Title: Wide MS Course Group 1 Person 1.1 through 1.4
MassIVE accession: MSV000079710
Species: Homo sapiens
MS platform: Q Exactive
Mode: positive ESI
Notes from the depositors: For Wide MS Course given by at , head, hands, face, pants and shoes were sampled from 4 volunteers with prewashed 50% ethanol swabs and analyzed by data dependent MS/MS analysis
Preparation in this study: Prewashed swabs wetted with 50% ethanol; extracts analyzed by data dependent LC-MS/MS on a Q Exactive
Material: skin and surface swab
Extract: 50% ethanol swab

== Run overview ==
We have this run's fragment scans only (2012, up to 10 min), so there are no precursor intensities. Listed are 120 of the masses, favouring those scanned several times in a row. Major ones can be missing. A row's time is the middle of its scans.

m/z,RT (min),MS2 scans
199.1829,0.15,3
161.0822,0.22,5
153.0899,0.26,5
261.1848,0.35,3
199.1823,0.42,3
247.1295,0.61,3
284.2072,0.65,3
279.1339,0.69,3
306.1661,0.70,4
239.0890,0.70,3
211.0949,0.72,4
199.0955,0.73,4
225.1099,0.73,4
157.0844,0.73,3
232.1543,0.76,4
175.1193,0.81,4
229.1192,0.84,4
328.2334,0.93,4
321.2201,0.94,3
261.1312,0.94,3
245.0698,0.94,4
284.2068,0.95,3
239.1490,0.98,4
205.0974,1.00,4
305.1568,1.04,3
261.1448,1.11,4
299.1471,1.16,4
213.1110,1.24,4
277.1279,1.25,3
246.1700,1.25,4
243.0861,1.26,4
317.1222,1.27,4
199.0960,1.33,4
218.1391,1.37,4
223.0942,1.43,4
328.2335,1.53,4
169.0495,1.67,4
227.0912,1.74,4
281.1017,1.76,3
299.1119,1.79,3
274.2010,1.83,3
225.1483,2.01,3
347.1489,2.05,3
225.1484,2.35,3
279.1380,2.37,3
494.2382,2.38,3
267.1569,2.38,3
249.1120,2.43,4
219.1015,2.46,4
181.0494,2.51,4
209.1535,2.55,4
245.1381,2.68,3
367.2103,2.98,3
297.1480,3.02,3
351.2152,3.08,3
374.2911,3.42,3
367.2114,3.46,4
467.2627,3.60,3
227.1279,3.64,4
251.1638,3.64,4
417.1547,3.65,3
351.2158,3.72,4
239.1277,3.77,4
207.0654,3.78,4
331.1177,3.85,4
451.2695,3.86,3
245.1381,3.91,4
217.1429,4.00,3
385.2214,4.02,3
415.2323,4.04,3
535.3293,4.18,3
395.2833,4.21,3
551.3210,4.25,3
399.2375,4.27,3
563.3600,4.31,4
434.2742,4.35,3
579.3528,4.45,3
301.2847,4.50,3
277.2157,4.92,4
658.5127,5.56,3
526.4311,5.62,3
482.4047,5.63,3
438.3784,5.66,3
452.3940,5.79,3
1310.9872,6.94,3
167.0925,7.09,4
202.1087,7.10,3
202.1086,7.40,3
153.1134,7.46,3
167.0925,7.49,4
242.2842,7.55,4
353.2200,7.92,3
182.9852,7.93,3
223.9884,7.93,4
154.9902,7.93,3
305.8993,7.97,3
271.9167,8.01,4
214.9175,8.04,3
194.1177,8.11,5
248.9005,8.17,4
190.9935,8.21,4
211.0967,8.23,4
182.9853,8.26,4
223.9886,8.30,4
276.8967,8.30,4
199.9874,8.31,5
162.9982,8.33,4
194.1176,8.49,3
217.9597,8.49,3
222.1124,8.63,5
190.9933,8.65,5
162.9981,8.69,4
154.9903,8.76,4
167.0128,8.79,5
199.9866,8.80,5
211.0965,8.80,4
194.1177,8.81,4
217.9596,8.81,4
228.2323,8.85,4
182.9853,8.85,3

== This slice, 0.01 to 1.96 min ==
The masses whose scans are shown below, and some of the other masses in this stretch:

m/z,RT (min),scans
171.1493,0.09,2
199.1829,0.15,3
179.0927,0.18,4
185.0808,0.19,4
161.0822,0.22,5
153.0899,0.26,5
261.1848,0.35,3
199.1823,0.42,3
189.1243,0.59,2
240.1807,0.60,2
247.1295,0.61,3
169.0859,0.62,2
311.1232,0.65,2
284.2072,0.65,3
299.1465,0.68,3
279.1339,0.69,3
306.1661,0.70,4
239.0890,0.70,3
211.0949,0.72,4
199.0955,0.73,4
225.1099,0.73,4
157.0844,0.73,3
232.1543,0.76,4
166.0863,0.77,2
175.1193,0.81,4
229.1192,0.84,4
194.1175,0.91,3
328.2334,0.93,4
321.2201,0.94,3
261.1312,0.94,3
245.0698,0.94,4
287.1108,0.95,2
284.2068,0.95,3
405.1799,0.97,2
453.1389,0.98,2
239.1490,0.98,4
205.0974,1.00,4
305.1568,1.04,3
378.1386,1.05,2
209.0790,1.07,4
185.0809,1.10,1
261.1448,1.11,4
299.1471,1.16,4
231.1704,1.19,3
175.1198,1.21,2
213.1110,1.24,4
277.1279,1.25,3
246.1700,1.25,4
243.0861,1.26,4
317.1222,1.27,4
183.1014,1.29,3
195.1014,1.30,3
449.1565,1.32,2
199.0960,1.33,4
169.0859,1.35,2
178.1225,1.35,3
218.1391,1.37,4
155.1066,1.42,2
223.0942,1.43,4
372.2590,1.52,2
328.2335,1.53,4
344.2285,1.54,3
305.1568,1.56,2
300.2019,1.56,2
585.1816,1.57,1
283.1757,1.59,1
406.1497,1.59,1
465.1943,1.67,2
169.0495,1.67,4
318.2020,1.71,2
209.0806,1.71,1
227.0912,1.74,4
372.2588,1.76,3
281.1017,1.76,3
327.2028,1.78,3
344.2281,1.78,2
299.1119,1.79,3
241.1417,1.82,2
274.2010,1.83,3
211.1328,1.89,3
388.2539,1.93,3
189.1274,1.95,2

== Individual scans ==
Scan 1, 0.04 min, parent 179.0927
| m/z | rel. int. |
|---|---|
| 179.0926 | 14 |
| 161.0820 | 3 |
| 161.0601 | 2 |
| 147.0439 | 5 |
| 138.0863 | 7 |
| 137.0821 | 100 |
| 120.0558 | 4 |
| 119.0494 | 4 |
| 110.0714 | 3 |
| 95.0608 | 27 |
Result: Best ion formula, uncertain: C8H11N4O+.
Peak formulas, by exact mass:
m/z 179.0926 C8H11N4O+ precursor
m/z 137.0821 C6H9N4+ loss of C2H2O
m/z 120.0558 C6H6N3+ loss of C2H5NO
m/z 95.0608 C5H7N2+ loss of C3H4N2O

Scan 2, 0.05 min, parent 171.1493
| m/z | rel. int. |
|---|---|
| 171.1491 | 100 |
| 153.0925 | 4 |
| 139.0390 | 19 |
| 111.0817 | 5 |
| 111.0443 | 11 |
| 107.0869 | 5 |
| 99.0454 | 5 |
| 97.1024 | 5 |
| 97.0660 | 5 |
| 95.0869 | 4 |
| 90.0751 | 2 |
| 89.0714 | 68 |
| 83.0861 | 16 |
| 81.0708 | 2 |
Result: C9H19N2O+; most likely C9H18N2O as [M+H]+. No structure assigned.
Peak formulas, by exact mass:
m/z 171.1491 C9H19N2O+ precursor
m/z 89.0714 C3H9N2O+ loss of C6H10
m/z 83.0861 C6H11+ loss of C3H8N2O
Possible structures for C9H18N2O [M+H]+ (probability):
3-Cyclohexyl-1,1-dimethylurea, CN(C)C(=O)NC1CCCCC1, p=0.25
1-Cyclohexyl-3-ethylurea, CCNC(=O)NC1CCCCC1, p=0.05
not listed, p=0.70

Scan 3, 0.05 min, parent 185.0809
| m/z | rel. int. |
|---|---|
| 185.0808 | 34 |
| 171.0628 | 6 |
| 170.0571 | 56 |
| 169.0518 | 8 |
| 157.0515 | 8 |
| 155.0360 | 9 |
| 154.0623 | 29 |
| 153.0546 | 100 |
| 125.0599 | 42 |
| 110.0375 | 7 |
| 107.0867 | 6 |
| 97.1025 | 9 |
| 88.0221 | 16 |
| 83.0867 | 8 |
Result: C9H13O4+; most likely C9H12O4 as [M+H]+. No structure assigned. Likely class: Phenols.
Peak formulas, by exact mass:
m/z 185.0808 C9H13O4+ precursor
m/z 170.0571 C8H10O4+•
m/z 154.0623 C8H10O3+•
m/z 153.0546 C8H9O3+ loss of CH4O
m/z 125.0599 C7H9O2+ loss of C2H4O2

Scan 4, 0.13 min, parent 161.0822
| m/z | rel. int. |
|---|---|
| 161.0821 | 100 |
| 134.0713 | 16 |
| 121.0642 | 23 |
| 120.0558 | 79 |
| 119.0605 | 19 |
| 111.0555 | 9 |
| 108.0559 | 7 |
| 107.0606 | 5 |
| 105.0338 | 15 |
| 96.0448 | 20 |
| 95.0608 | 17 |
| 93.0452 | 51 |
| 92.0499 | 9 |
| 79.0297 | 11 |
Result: Ion formula C8H9N4+; adduct and structure open.
Peak formulas, by exact mass:
m/z 161.0821 C8H9N4+ precursor
m/z 134.0713 C7H8N3+ loss of HCN
m/z 121.0642 C6H7N3+•
m/z 120.0558 C6H6N3+ loss of C2H3N
m/z 119.0605 C7H7N2+ loss of CH2N2
m/z 108.0559 C5H6N3+ loss of C3H3N
m/z 107.0606 C6H7N2+ loss of C2H2N2
m/z 95.0608 C5H7N2+ loss of C3H2N2
m/z 93.0452 C5H5N2+ loss of C3H4N2
m/z 92.0499 C6H6N+ loss of C2H3N3
m/z 79.0297 C4H3N2+ loss of C4H6N2

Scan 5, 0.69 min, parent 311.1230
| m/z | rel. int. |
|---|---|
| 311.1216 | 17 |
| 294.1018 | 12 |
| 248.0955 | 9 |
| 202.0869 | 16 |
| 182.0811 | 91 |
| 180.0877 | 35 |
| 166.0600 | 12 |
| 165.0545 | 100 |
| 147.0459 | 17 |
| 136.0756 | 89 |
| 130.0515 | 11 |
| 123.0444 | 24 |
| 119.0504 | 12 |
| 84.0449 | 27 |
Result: [M+H]+, C14H18N2O6, NC(CCC(O)=NC(Cc1ccc(O)cc1)C(=O)O)C(=O)O, Glutamyltyrosine [level 2] Regioisomers cannot be ruled out by MS2. (Organic acids and derivatives > Carboxylic acids and derivatives).
Peak formulas, by exact mass:
m/z 311.1216 C14H19N2O6+ precursor
m/z 202.0869 C12H12NO2+
m/z 182.0811 C9H12NO3+
m/z 165.0545 C9H9O3+ (*C(Cc1ccc(O)cc1)C(=O)O)
m/z 136.0756 C8H10NO+ tyrosine immonium
m/z 123.0444 C7H7O2+
m/z 84.0449 C4H6NO+

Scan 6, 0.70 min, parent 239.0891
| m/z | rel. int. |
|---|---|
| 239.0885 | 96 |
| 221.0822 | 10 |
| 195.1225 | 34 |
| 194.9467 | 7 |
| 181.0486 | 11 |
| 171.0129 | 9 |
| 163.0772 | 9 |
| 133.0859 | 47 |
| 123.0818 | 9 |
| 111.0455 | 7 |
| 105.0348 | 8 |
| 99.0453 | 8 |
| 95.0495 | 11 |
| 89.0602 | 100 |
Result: Ion formula C10H16NaO5+; adduct and structure open. Another ion of the same compound would help confirm this.
Peak formulas, by exact mass:
m/z 239.0885 C10H16NaO5+ precursor
m/z 133.0859 C6H13O3+
m/z 95.0495 C6H7O+
m/z 89.0602 C4H9O2+

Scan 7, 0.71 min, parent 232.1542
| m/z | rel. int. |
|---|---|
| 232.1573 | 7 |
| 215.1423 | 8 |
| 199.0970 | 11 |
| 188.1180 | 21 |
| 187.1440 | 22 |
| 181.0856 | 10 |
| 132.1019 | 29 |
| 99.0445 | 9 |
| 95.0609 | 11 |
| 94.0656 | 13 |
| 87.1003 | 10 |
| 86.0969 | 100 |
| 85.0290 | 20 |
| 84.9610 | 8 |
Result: Ion formula C11H22NO4+; adduct and structure open. Likely class: Carboxylic acids and derivatives.
Peak formulas, by exact mass:
m/z 132.1019 C6H14NO2+
m/z 99.0445 C5H7O2+
m/z 94.0656 C6H8N+
m/z 86.0969 C5H12N+
m/z 85.0290 C4H5O2+

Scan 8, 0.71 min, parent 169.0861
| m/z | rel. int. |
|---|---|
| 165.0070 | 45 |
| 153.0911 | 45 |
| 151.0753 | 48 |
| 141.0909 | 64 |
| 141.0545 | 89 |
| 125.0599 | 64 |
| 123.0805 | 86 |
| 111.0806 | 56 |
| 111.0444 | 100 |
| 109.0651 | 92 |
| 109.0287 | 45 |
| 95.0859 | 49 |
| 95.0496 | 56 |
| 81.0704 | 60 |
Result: Ion formula C9H13O3+; adduct and structure open. May be an in-source fragment.
Peak formulas, by exact mass:
m/z 151.0753 C9H11O2+ loss of H2O
m/z 141.0909 C8H13O2+ loss of CO
m/z 141.0545 C7H9O3+ loss of C2H4
m/z 125.0599 C7H9O2+ loss of C2H4O
m/z 111.0806 C7H11O+ loss of C2H2O2
m/z 111.0444 C6H7O2+ loss of C3H6O
m/z 109.0651 C7H9O+ loss of C2H4O2
m/z 109.0287 C6H5O2+ loss of C3H8O
m/z 95.0859 C7H11+ loss of C2H2O3
m/z 95.0496 C6H7O+ loss of C3H6O2
m/z 81.0704 C6H9+ loss of C3H4O3

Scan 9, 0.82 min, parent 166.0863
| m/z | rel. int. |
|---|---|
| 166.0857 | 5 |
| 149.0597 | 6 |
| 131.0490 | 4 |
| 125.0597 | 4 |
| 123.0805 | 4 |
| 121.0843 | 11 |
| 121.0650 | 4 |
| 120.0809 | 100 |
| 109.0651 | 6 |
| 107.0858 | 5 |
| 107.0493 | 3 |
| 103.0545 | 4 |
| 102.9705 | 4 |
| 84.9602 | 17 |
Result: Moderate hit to Phenylalanine, NC(Cc1ccccc1)C(=O)O; C9H11NO2 as [M+H]+. The formula is firmer than the structure. Compound class: Organic acids and derivatives > Carboxylic acids and derivatives.
Peak formulas, by exact mass:
m/z 166.0857 C9H12NO2+ precursor
m/z 149.0597 C9H9O2+ loss of NH3
m/z 131.0490 C9H7O+ loss of H2O + NH3
m/z 120.0809 C8H10N+ loss of CH2O2
m/z 107.0493 C7H7O+ loss of C2H5NO
m/z 103.0545 C8H7+ loss of CH5NO2

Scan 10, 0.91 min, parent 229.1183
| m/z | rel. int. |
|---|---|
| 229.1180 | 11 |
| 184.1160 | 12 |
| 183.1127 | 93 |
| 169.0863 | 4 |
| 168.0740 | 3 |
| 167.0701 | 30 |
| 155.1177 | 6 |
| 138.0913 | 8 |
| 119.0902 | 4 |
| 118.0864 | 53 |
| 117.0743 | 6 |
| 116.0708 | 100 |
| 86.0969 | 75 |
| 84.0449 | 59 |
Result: C10H16N2O4, [M+H]+: Pyroglutamylvaline or an isomer (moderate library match). CC(C)C(NC(=O)C1CCC(=O)N1)C(=O)O. (Carboxylic acids and derivatives).
Peak formulas, by exact mass:
m/z 229.1180 C10H17N2O4+ precursor
m/z 183.1127 C9H15N2O2+ loss of CH2O2
m/z 155.1177 C8H15N2O+ loss of C2H2O3
m/z 138.0913 C8H12NO+ loss of C2H5NO3
m/z 118.0864 C5H12NO2+
m/z 116.0708 C5H10NO2+
m/z 86.0969 C5H12N+
m/z 84.0449 C4H6NO+

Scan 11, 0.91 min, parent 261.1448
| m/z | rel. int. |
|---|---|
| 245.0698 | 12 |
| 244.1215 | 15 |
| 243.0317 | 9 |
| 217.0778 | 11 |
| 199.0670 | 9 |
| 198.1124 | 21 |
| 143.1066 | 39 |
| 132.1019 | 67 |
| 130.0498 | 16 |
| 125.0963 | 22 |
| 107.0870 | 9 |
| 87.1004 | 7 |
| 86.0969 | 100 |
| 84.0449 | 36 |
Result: Level 3: C11H20N2O5 | [M+H]+ | gamma-Glutamylleucine or isomer | NC(CCC(=O)NC(CC(C)C)C(=O)O)C(=O)O. (Carboxylic acids and derivatives).
Peak formulas, by exact mass:
m/z 198.1124 C10H16NO3+ loss of CH5NO2
m/z 132.1019 C6H14NO2+
m/z 130.0498 C5H8NO3+
m/z 86.0969 C5H12N+
m/z 84.0449 C4H6NO+

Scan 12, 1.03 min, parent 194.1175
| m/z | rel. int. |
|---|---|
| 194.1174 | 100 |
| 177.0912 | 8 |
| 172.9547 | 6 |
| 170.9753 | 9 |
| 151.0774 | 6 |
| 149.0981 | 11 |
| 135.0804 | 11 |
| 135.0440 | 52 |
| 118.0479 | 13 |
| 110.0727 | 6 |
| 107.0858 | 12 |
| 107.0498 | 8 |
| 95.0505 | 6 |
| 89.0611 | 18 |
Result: Ion formula C11H16NO2+; adduct and structure open.
Peak formulas, by exact mass:
m/z 194.1174 C11H16NO2+ precursor
m/z 177.0912 C11H13O2+ loss of NH3
m/z 135.0440 C8H7O2+ loss of C3H9N
m/z 107.0858 C8H11+ loss of C3H5NO2
m/z 107.0498 C7H7O+ loss of C4H9NO

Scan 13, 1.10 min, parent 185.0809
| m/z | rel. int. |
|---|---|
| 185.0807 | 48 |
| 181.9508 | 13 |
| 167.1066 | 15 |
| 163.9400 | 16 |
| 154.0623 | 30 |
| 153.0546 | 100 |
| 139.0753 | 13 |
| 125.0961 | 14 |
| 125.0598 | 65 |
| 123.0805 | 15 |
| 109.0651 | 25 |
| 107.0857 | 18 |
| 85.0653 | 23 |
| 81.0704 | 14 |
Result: Ion formula C9H13O4+; adduct and structure open.
Peak formulas, by exact mass:
m/z 185.0807 C9H13O4+ precursor
m/z 154.0623 C8H10O3+•
m/z 153.0546 C8H9O3+ loss of CH4O
m/z 139.0753 C8H11O2+ loss of CH2O2
m/z 125.0598 C7H9O2+ loss of C2H4O2
m/z 109.0651 C7H9O+ loss of C2H4O3
m/z 107.0857 C8H11+ loss of CH2O4
m/z 85.0653 C5H9O+
m/z 81.0704 C6H9+

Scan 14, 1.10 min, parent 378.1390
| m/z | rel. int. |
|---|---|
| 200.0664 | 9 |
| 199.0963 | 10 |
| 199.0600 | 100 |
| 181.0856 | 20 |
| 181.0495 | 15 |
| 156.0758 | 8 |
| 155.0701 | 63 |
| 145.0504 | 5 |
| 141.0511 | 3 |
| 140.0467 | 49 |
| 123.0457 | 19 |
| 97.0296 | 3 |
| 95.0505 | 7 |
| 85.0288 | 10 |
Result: [M+NH4]+ of C15H20O10: Glucosyringic acid, COc1cc(C(=O)O)cc(OC)c1OC1OC(CO)C(O)C(O)C1O, or an isomer much like it. Likely class: Tannins.
Peak formulas, by exact mass:
m/z 199.0963 C10H15O4+
m/z 199.0600 C9H11O5+
m/z 181.0856 C10H13O3+
m/z 181.0495 C9H9O4+
m/z 155.0701 C8H11O3+
m/z 145.0504 C6H9O4+
m/z 140.0467 C7H8O3+•
m/z 85.0288 C4H5O2+
Possible structures for C15H20O10 [M+NH4]+ (probability):
Glucosyringic acid, COc1cc(C(=O)O)cc(OC)c1OC1OC(CO)C(O)C(O)C1O, p=0.40
Benzoic acid + 1O, 2MeO, O-Hex, COc1cc(C(=O)OC2OC(CO)C(O)C(O)C2O)cc(OC)c1O, p=0.12
not listed, p=0.48

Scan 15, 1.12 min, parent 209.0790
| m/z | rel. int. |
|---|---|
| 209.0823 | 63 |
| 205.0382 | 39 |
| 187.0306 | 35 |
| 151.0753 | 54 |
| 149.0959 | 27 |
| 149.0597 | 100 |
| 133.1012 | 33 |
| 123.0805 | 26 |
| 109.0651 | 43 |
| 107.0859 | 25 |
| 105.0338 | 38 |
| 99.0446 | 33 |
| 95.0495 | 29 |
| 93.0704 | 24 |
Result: Low-mass fragments fit 133.1012 C10H13+, 109.0651 C7H9O+, 107.0859 C8H11+, 99.0446 C5H7O2+, 95.0495 C6H7O+, 93.0704 C7H9+.

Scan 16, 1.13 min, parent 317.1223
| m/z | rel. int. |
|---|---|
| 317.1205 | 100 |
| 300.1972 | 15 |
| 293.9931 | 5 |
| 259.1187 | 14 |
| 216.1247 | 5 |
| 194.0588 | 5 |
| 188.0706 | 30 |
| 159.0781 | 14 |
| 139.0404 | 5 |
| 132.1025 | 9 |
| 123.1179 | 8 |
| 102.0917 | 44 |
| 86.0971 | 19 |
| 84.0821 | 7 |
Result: Low-mass fragments fit 132.1025 C6H14NO2+, 102.0917 C5H12NO+, 86.0971 C5H12N+. Often a marker: 86.0971 (leucine or isoleucine immonium); isomers are possible.

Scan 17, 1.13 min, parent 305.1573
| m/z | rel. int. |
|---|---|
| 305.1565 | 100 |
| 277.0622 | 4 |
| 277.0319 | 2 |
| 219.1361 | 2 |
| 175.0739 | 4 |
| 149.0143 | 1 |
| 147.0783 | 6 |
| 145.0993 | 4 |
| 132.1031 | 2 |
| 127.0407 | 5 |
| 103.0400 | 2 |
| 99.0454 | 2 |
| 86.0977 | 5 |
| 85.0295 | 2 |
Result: No confident match or formula.

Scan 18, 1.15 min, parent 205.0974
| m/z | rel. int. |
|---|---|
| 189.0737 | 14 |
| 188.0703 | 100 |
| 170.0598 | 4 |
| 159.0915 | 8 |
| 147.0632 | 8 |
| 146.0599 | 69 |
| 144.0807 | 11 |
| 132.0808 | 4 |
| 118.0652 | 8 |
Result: Neutral formula C11H12N2O2 ([M+H]+); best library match Tryptophan, SMILES NC(Cc1c[nH]c2ccccc12)C(=O)O. The isomer O=C(O)CNCc1c[nH]c2ccccc12 fits about as well. Class: Organoheterocyclic compounds / Indoles and derivatives.
Peak formulas, by exact mass:
m/z 188.0703 C11H10NO2+ loss of NH3
m/z 170.0598 C11H8NO+ loss of H2O + NH3
m/z 159.0915 C10H11N2+ loss of CH2O2
m/z 146.0599 C9H8NO+ loss of C2H5NO
m/z 144.0807 C10H10N+ loss of CH3NO2
m/z 132.0808 C9H10N+ loss of C2H3NO2
m/z 118.0652 C8H8N+ loss of C3H5NO2

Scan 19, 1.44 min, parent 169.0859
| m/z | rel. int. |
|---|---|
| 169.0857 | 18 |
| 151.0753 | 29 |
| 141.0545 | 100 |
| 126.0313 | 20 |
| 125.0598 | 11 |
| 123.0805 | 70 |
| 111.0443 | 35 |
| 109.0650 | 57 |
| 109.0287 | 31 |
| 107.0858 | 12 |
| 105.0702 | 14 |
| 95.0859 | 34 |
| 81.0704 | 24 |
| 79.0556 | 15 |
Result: Ion formula C9H13O3+; adduct and structure open.
Peak formulas, by exact mass:
m/z 169.0857 C9H13O3+ precursor
m/z 151.0753 C9H11O2+ loss of H2O
m/z 141.0545 C7H9O3+ loss of C2H4
m/z 126.0313 C6H6O3+•
m/z 125.0598 C7H9O2+ loss of C2H4O
m/z 111.0443 C6H7O2+ loss of C3H6O
m/z 109.0650 C7H9O+ loss of C2H4O2
m/z 109.0287 C6H5O2+ loss of C3H8O
m/z 107.0858 C8H11+ loss of CH2O3
m/z 105.0702 C8H9+ loss of CH2O2 + H2O
m/z 95.0859 C7H11+ loss of C2H2O3
m/z 81.0704 C6H9+ loss of C3H4O3

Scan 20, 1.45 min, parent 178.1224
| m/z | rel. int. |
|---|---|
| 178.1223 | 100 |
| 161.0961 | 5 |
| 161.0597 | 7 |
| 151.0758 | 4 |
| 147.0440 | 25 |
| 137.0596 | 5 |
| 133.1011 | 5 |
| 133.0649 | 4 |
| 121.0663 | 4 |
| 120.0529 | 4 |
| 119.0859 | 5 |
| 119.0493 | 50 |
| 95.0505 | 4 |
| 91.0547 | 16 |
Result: Ion formula C11H16NO+; adduct and structure open.
Peak formulas, by exact mass:
m/z 178.1223 C11H16NO+ precursor
m/z 161.0961 C11H13O+ loss of NH3
m/z 133.1011 C10H13+ loss of CH3NO
m/z 133.0649 C9H9O+ loss of C2H7N
m/z 119.0859 C9H11+ loss of C2H5NO
m/z 119.0493 C8H7O+ loss of C3H9N
m/z 91.0547 C7H7+ loss of C4H9NO

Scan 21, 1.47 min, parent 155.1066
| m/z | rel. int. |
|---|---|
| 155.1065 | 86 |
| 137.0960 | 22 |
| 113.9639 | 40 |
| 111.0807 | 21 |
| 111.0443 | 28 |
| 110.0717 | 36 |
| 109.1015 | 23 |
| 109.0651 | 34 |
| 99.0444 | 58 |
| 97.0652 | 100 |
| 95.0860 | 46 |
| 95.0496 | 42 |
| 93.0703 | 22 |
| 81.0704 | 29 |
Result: Ion formula C9H15O2+; adduct and structure open.
Peak formulas, by exact mass:
m/z 155.1065 C9H15O2+ precursor
m/z 137.0960 C9H13O+ loss of H2O
m/z 111.0807 C7H11O+ loss of C2H4O
m/z 111.0443 C6H7O2+ loss of C3H8
m/z 109.1015 C8H13+ loss of CH2O2
m/z 109.0651 C7H9O+ loss of C2H6O
m/z 99.0444 C5H7O2+ loss of C4H8
m/z 97.0652 C6H9O+ loss of C3H6O
m/z 95.0860 C7H11+ loss of C2H4O2
m/z 95.0496 C6H7O+ loss of C3H8O
m/z 93.0703 C7H9+ loss of C2H6O2
m/z 81.0704 C6H9+ loss of C3H6O2

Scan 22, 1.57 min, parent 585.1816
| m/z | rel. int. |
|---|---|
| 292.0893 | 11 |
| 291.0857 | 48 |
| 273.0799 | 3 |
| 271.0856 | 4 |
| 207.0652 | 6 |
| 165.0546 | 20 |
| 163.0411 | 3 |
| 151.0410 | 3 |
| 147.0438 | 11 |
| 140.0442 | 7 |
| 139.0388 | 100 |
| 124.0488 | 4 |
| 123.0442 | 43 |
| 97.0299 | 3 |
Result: Ion formula C26H33O15+; adduct and structure open. Likely class: Flavonoids.
Peak formulas, by exact mass:
m/z 291.0857 C15H15O6+
m/z 207.0652 C11H11O4+
m/z 165.0546 C9H9O3+
m/z 147.0438 C9H7O2+
m/z 139.0388 C7H7O3+
m/z 123.0442 C7H7O2+

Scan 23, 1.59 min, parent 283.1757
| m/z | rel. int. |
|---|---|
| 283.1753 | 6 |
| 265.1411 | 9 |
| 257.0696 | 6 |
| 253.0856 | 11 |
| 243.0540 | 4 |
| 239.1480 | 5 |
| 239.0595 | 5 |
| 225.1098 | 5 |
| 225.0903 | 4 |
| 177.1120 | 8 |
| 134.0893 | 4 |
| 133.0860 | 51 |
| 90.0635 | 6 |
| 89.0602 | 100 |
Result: [M+H]+ of C12H26O7, probably Hexaethylene glycol, OCCOCCOCCOCCOCCOCCO. Likely class: Organooxygen compounds.
Peak formulas, by exact mass:
m/z 283.1753 C12H27O7+ precursor
m/z 239.1480 C10H23O6+ loss of C2H4O
m/z 177.1120 C8H17O4+ (*CCOCCOCCOCCO)
m/z 133.0860 C6H13O3+ (*CCOCCOCCO)
m/z 89.0602 C4H9O2+ (*CCOCCO)
Possible structures for C12H26O7 [M+H]+ (probability):
Hexaethylene glycol, OCCOCCOCCOCCOCCOCCO, p=0.86
not listed, p=0.14

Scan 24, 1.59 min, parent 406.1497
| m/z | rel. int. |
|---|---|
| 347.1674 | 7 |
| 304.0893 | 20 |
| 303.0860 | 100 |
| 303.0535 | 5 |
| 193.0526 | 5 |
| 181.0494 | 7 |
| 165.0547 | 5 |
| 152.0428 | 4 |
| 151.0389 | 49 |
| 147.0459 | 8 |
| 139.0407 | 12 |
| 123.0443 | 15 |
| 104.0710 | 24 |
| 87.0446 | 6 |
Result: C20H24NO8+; most likely C20H23NO8 as [M+H]+. No structure assigned. Likely class: Flavonoids.
Peak formulas, by exact mass:
m/z 303.0860 C16H15O6+
m/z 181.0494 C9H9O4+
m/z 165.0547 C9H9O3+
m/z 151.0389 C8H7O3+
m/z 123.0443 C7H7O2+
m/z 104.0710 C4H10NO2+
m/z 87.0446 C4H7O2+
Possible structures for C20H23NO8 [M+H]+ (probability):
O=C(O)CCCNCc1c(O)cc(O)c2c1OC(c1ccc(O)c(O)c1)C(O)C2 (in silico), p=0.20
not listed, p=0.80

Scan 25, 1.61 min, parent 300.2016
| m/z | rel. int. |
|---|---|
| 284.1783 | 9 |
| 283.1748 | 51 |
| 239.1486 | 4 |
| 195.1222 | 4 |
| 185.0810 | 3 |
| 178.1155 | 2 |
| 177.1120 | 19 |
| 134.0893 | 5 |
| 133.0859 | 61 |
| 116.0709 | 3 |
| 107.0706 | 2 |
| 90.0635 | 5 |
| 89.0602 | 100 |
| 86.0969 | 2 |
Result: Comes out with scan 23, and together they fit one molecule, C12H26O7, as [M+H]+ there and [M+NH4]+ here. Hexaethylene glycol, OCCOCCOCCOCCOCCOCCO; C12H26O7, [M+NH4]+. No standard was run. Likely class: Organooxygen compounds.
Peak formulas, by exact mass:
m/z 283.1748 C12H27O7+ loss of NH3
m/z 133.0859 C6H13O3+ (*CCOCCOCCO)
m/z 89.0602 C4H9O2+ (*CCOCCO)
Possible structures for C12H26O7 [M+NH4]+ (probability):
Hexaethylene glycol, OCCOCCOCCOCCOCCOCCO, p=0.93
not listed, p=0.07

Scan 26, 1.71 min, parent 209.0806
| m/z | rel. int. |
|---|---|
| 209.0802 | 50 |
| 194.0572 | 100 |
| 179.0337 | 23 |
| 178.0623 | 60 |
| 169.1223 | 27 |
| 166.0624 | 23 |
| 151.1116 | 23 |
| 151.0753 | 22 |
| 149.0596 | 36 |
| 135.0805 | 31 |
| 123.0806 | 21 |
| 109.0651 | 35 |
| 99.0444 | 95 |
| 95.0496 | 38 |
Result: C11H13O4+; most likely C11H12O4 as [M+H]+. No structure assigned.
Peak formulas, by exact mass:
m/z 209.0802 C11H13O4+ precursor
m/z 194.0572 C10H10O4+•
m/z 179.0337 C9H7O4+ loss of C2H6
m/z 178.0623 C10H10O3+•
m/z 166.0624 C9H10O3+•
m/z 151.0753 C9H11O2+ loss of C2H2O2
m/z 149.0596 C9H9O2+ loss of C2H4O2
m/z 109.0651 C7H9O+
m/z 99.0444 C5H7O2+
m/z 95.0496 C6H7O+
Possible structures for C11H12O4 [M+H]+ (probability):
4,6,7-trimethoxy-1-benzofuran, COc1cc(OC)c2ccoc2c1OC, p=0.21
4,5,7-trimethoxy-2-benzofuran, COc1cc(OC)c2cocc2c1OC, p=0.04
4,5,6-trimethoxy-1-benzofuran, COc1cc2occc2c(OC)c1OC, p=0.04
not listed, p=0.71

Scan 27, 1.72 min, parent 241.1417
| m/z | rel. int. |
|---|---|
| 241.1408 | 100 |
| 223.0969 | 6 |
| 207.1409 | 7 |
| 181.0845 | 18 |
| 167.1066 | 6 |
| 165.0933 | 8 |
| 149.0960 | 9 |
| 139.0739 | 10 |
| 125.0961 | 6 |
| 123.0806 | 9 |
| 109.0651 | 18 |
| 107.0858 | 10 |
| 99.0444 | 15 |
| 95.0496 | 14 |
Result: Best ion formula, uncertain: C11H22NaO4+. This scan alone may not settle the call.
Peak formulas, by exact mass:
m/z 241.1408 C11H22NaO4+ precursor
m/z 181.0845 C8H14NaO3+ loss of C3H8O
m/z 167.1066 C10H15O2+
m/z 149.0960 C10H13O+
m/z 139.0739 C6H12NaO2+
m/z 109.0651 C7H9O+
m/z 107.0858 C8H11+
m/z 99.0444 C5H7O2+
m/z 95.0496 C6H7O+

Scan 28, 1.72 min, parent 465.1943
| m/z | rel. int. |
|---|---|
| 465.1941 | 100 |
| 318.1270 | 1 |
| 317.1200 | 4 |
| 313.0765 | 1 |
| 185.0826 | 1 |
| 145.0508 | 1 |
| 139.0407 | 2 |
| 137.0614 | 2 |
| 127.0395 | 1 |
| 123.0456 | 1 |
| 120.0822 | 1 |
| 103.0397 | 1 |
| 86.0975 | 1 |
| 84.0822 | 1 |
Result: Low-mass fragments fit 127.0395 C6H7O3+, 103.0397 C4H7O3+.

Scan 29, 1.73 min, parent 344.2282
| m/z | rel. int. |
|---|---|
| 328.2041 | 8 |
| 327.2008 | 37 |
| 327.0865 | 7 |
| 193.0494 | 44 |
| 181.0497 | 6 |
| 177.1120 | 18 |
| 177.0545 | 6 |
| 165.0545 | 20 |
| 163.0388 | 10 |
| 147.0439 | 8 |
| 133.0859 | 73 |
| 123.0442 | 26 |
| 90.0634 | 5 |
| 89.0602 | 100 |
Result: [M+NH4]+ of C14H30O8, probably heptaethylene glycol, OCCOCCOCCOCCOCCOCCOCCO.
Peak formulas, by exact mass:
m/z 327.2008 C14H31O8+ loss of NH3
m/z 177.1120 C8H17O4+ (*CCOCCOCCOCCO)
m/z 165.0545 C9H9O3+
m/z 147.0439 C9H7O2+
m/z 133.0859 C6H13O3+ (*CCOCCOCCO)
m/z 123.0442 C7H7O2+
m/z 89.0602 C4H9O2+ (*CCOCCO)
Possible structures for C14H30O8 [M+NH4]+ (probability):
heptaethylene glycol, OCCOCCOCCOCCOCCOCCOCCO, p=0.80
not listed, p=0.20

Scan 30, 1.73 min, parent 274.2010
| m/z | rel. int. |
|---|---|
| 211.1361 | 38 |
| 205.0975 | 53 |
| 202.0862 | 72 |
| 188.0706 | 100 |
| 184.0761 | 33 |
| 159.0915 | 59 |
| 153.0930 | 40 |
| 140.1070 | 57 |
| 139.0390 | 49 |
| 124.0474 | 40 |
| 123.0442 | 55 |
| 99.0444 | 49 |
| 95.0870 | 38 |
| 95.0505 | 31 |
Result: Low-mass fragments fit 159.0915 C10H11N2+, 140.1070 C8H14NO+, 99.0444 C5H7O2+. Often a marker: 159.0915 (tryptophan immonium); isomers are possible.

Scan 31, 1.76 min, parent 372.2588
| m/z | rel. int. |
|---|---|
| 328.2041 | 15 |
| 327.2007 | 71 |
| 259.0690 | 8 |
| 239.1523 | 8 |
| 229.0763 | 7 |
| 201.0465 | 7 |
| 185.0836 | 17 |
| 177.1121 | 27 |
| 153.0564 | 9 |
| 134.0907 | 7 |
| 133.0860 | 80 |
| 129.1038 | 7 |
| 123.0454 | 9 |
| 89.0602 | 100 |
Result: C16H38NO8+; most likely C16H34O8 as [M+NH4]+. No structure assigned. Likely class: Organooxygen compounds.
Peak formulas, by exact mass:
m/z 327.2007 C14H31O8+ loss of C2H7N
m/z 177.1121 C8H17O4+
m/z 133.0860 C6H13O3+
m/z 89.0602 C4H9O2+

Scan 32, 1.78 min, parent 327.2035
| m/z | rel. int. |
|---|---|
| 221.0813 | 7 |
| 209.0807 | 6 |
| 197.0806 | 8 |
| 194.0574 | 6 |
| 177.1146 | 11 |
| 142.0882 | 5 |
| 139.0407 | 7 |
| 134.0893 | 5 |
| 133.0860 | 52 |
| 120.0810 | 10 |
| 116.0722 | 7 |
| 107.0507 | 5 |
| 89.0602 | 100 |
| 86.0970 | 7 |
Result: Appears at about the same time as scan 29, and together they fit one molecule, C14H30O8, as [M+NH4]+ there and [M+H]+ here. From this scan alone: Low-mass fragments fit 133.0860 C6H13O3+, 120.0810 C8H10N+, 89.0602 C4H9O2+, 86.0970 C5H12N+. Often a marker: 133.0860 (polyethylene glycol unit), 89.0602 (polyethylene glycol unit); isomers are possible.

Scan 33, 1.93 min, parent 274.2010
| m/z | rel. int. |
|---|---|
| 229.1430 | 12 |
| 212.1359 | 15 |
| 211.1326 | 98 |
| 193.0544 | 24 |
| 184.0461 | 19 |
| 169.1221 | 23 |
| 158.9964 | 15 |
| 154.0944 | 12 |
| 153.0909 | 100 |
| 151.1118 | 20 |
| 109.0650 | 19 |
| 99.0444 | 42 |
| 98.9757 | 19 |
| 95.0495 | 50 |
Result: C14H28NO4+; most likely C14H24O4 as [M+NH4]+. No structure assigned.
Peak formulas, by exact mass:
m/z 229.1430 C12H21O4+ loss of C2H7N
m/z 211.1326 C12H19O3+
m/z 169.1221 C10H17O2+
m/z 109.0650 C7H9O+
m/z 99.0444 C5H7O2+
m/z 95.0495 C6H7O+

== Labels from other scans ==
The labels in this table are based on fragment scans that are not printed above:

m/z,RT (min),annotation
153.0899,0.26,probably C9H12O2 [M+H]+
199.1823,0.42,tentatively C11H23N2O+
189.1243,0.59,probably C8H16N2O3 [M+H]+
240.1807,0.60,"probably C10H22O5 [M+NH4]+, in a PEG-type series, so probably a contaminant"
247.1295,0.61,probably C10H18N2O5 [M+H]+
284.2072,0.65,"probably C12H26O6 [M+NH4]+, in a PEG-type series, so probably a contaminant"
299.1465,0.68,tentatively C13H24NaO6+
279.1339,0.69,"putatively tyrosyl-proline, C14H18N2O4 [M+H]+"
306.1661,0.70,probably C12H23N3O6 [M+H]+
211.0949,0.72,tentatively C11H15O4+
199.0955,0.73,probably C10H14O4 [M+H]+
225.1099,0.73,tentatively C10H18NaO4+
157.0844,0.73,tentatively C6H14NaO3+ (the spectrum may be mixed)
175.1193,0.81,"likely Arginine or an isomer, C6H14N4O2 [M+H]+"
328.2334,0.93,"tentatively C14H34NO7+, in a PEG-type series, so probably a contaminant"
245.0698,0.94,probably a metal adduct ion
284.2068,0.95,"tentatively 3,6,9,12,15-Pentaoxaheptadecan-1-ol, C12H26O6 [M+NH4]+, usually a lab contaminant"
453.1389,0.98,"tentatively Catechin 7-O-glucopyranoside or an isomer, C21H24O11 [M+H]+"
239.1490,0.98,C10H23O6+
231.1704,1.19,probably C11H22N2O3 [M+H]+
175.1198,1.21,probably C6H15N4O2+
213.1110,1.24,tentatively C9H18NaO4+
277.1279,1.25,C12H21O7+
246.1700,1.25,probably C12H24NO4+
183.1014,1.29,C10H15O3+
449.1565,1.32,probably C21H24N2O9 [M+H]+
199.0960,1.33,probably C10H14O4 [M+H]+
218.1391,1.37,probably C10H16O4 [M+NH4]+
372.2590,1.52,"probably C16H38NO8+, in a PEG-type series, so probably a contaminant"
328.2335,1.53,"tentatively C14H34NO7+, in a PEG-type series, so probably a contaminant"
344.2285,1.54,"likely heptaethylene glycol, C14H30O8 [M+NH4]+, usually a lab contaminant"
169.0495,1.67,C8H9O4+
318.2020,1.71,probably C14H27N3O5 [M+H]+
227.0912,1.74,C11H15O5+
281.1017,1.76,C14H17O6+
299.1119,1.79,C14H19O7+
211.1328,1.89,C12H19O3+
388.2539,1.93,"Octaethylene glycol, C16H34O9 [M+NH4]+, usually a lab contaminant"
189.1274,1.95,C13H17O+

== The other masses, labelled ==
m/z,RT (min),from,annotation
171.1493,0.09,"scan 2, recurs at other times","probably C9H18N2O [M+H]+ (perhaps background, or a peak's tail)"
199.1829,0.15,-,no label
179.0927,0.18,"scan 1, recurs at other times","tentatively C8H11N4O+ (perhaps background, or a peak's tail)"
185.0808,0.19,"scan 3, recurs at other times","probably C9H12O4 [M+H]+ (perhaps background, or a peak's tail)"
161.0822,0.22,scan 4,C8H9N4+
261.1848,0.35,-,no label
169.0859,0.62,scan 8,C9H13O3+
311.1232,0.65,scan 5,"putatively Glutamyltyrosine, C14H18N2O6 [M+H]+"
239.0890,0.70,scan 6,probably C10H16NaO5+
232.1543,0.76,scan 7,C11H22NO4+
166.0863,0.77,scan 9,"tentatively Phenylalanine or an isomer, C9H11NO2 [M+H]+"
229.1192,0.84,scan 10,"tentatively Pyroglutamylvaline or an isomer, C10H16N2O4 [M+H]+"
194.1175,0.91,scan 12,C11H16NO2+
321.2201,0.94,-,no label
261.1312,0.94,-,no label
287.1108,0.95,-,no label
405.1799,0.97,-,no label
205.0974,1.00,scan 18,"putatively Tryptophan or an isomer, C11H12N2O2 [M+H]+"
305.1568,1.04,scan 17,no label
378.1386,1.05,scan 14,"Glucosyringic acid or an isomer, C15H20O10 [M+NH4]+"
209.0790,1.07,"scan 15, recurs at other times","no label (perhaps background, or a peak's tail)"
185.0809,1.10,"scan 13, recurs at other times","C9H13O4+ (perhaps background, or a peak's tail)"
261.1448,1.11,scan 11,"tentatively gamma-Glutamylleucine or an isomer, C11H20N2O5 [M+H]+"
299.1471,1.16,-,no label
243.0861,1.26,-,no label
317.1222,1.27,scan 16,no label
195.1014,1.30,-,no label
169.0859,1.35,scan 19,C9H13O3+
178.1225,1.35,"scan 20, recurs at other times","C11H16NO+ (perhaps background, or a peak's tail)"
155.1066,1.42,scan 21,C9H15O2+
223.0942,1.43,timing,probably [M+Na]+ of the molecule that gives 218.1391 (C10H16O4)
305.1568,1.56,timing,"probably [M+Na]+ of the molecule that gives 283.1757 (likely Hexaethylene glycol), usually a lab contaminant"
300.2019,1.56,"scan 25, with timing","probably [M+NH4]+ of the molecule that gives 283.1757 (likely Hexaethylene glycol), usually a lab contaminant"
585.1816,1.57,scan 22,C26H33O15+
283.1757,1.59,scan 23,"likely Hexaethylene glycol, C12H26O7 [M+H]+, usually a lab contaminant"
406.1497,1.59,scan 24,probably C20H23NO8 [M+H]+
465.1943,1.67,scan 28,no label
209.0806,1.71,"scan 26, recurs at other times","probably C11H12O4 [M+H]+ (perhaps background, or a peak's tail)"
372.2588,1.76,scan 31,"probably C16H34O8 [M+NH4]+, in a PEG-type series, so probably a contaminant"
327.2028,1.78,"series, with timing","probably [M+H]+ of the molecule that gives 344.2281 (likely heptaethylene glycol), usually a lab contaminant"
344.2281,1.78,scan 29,"likely heptaethylene glycol, C14H30O8 [M+NH4]+, usually a lab contaminant"
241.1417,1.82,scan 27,tentatively C11H22NaO4+
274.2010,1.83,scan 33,probably C14H24O4 [M+NH4]+

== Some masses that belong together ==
- At 1.37 min, 2 masses probably come from one molecule, C10H16O4: 218.1391 [M+NH4]+ and 223.0942 [M+Na]+.
- At 1.59 min, 3 masses probably come from one molecule, likely Hexaethylene glycol (C12H26O7), usually a lab contaminant: 283.1757 [M+H]+, 305.1568 [M+Na]+ and 300.2019 [M+NH4]+.
- At 1.78 min, 2 masses probably come from one molecule, likely heptaethylene glycol (C14H30O8), usually a lab contaminant: 344.2281 [M+NH4]+ and 327.2028 [M+H]+.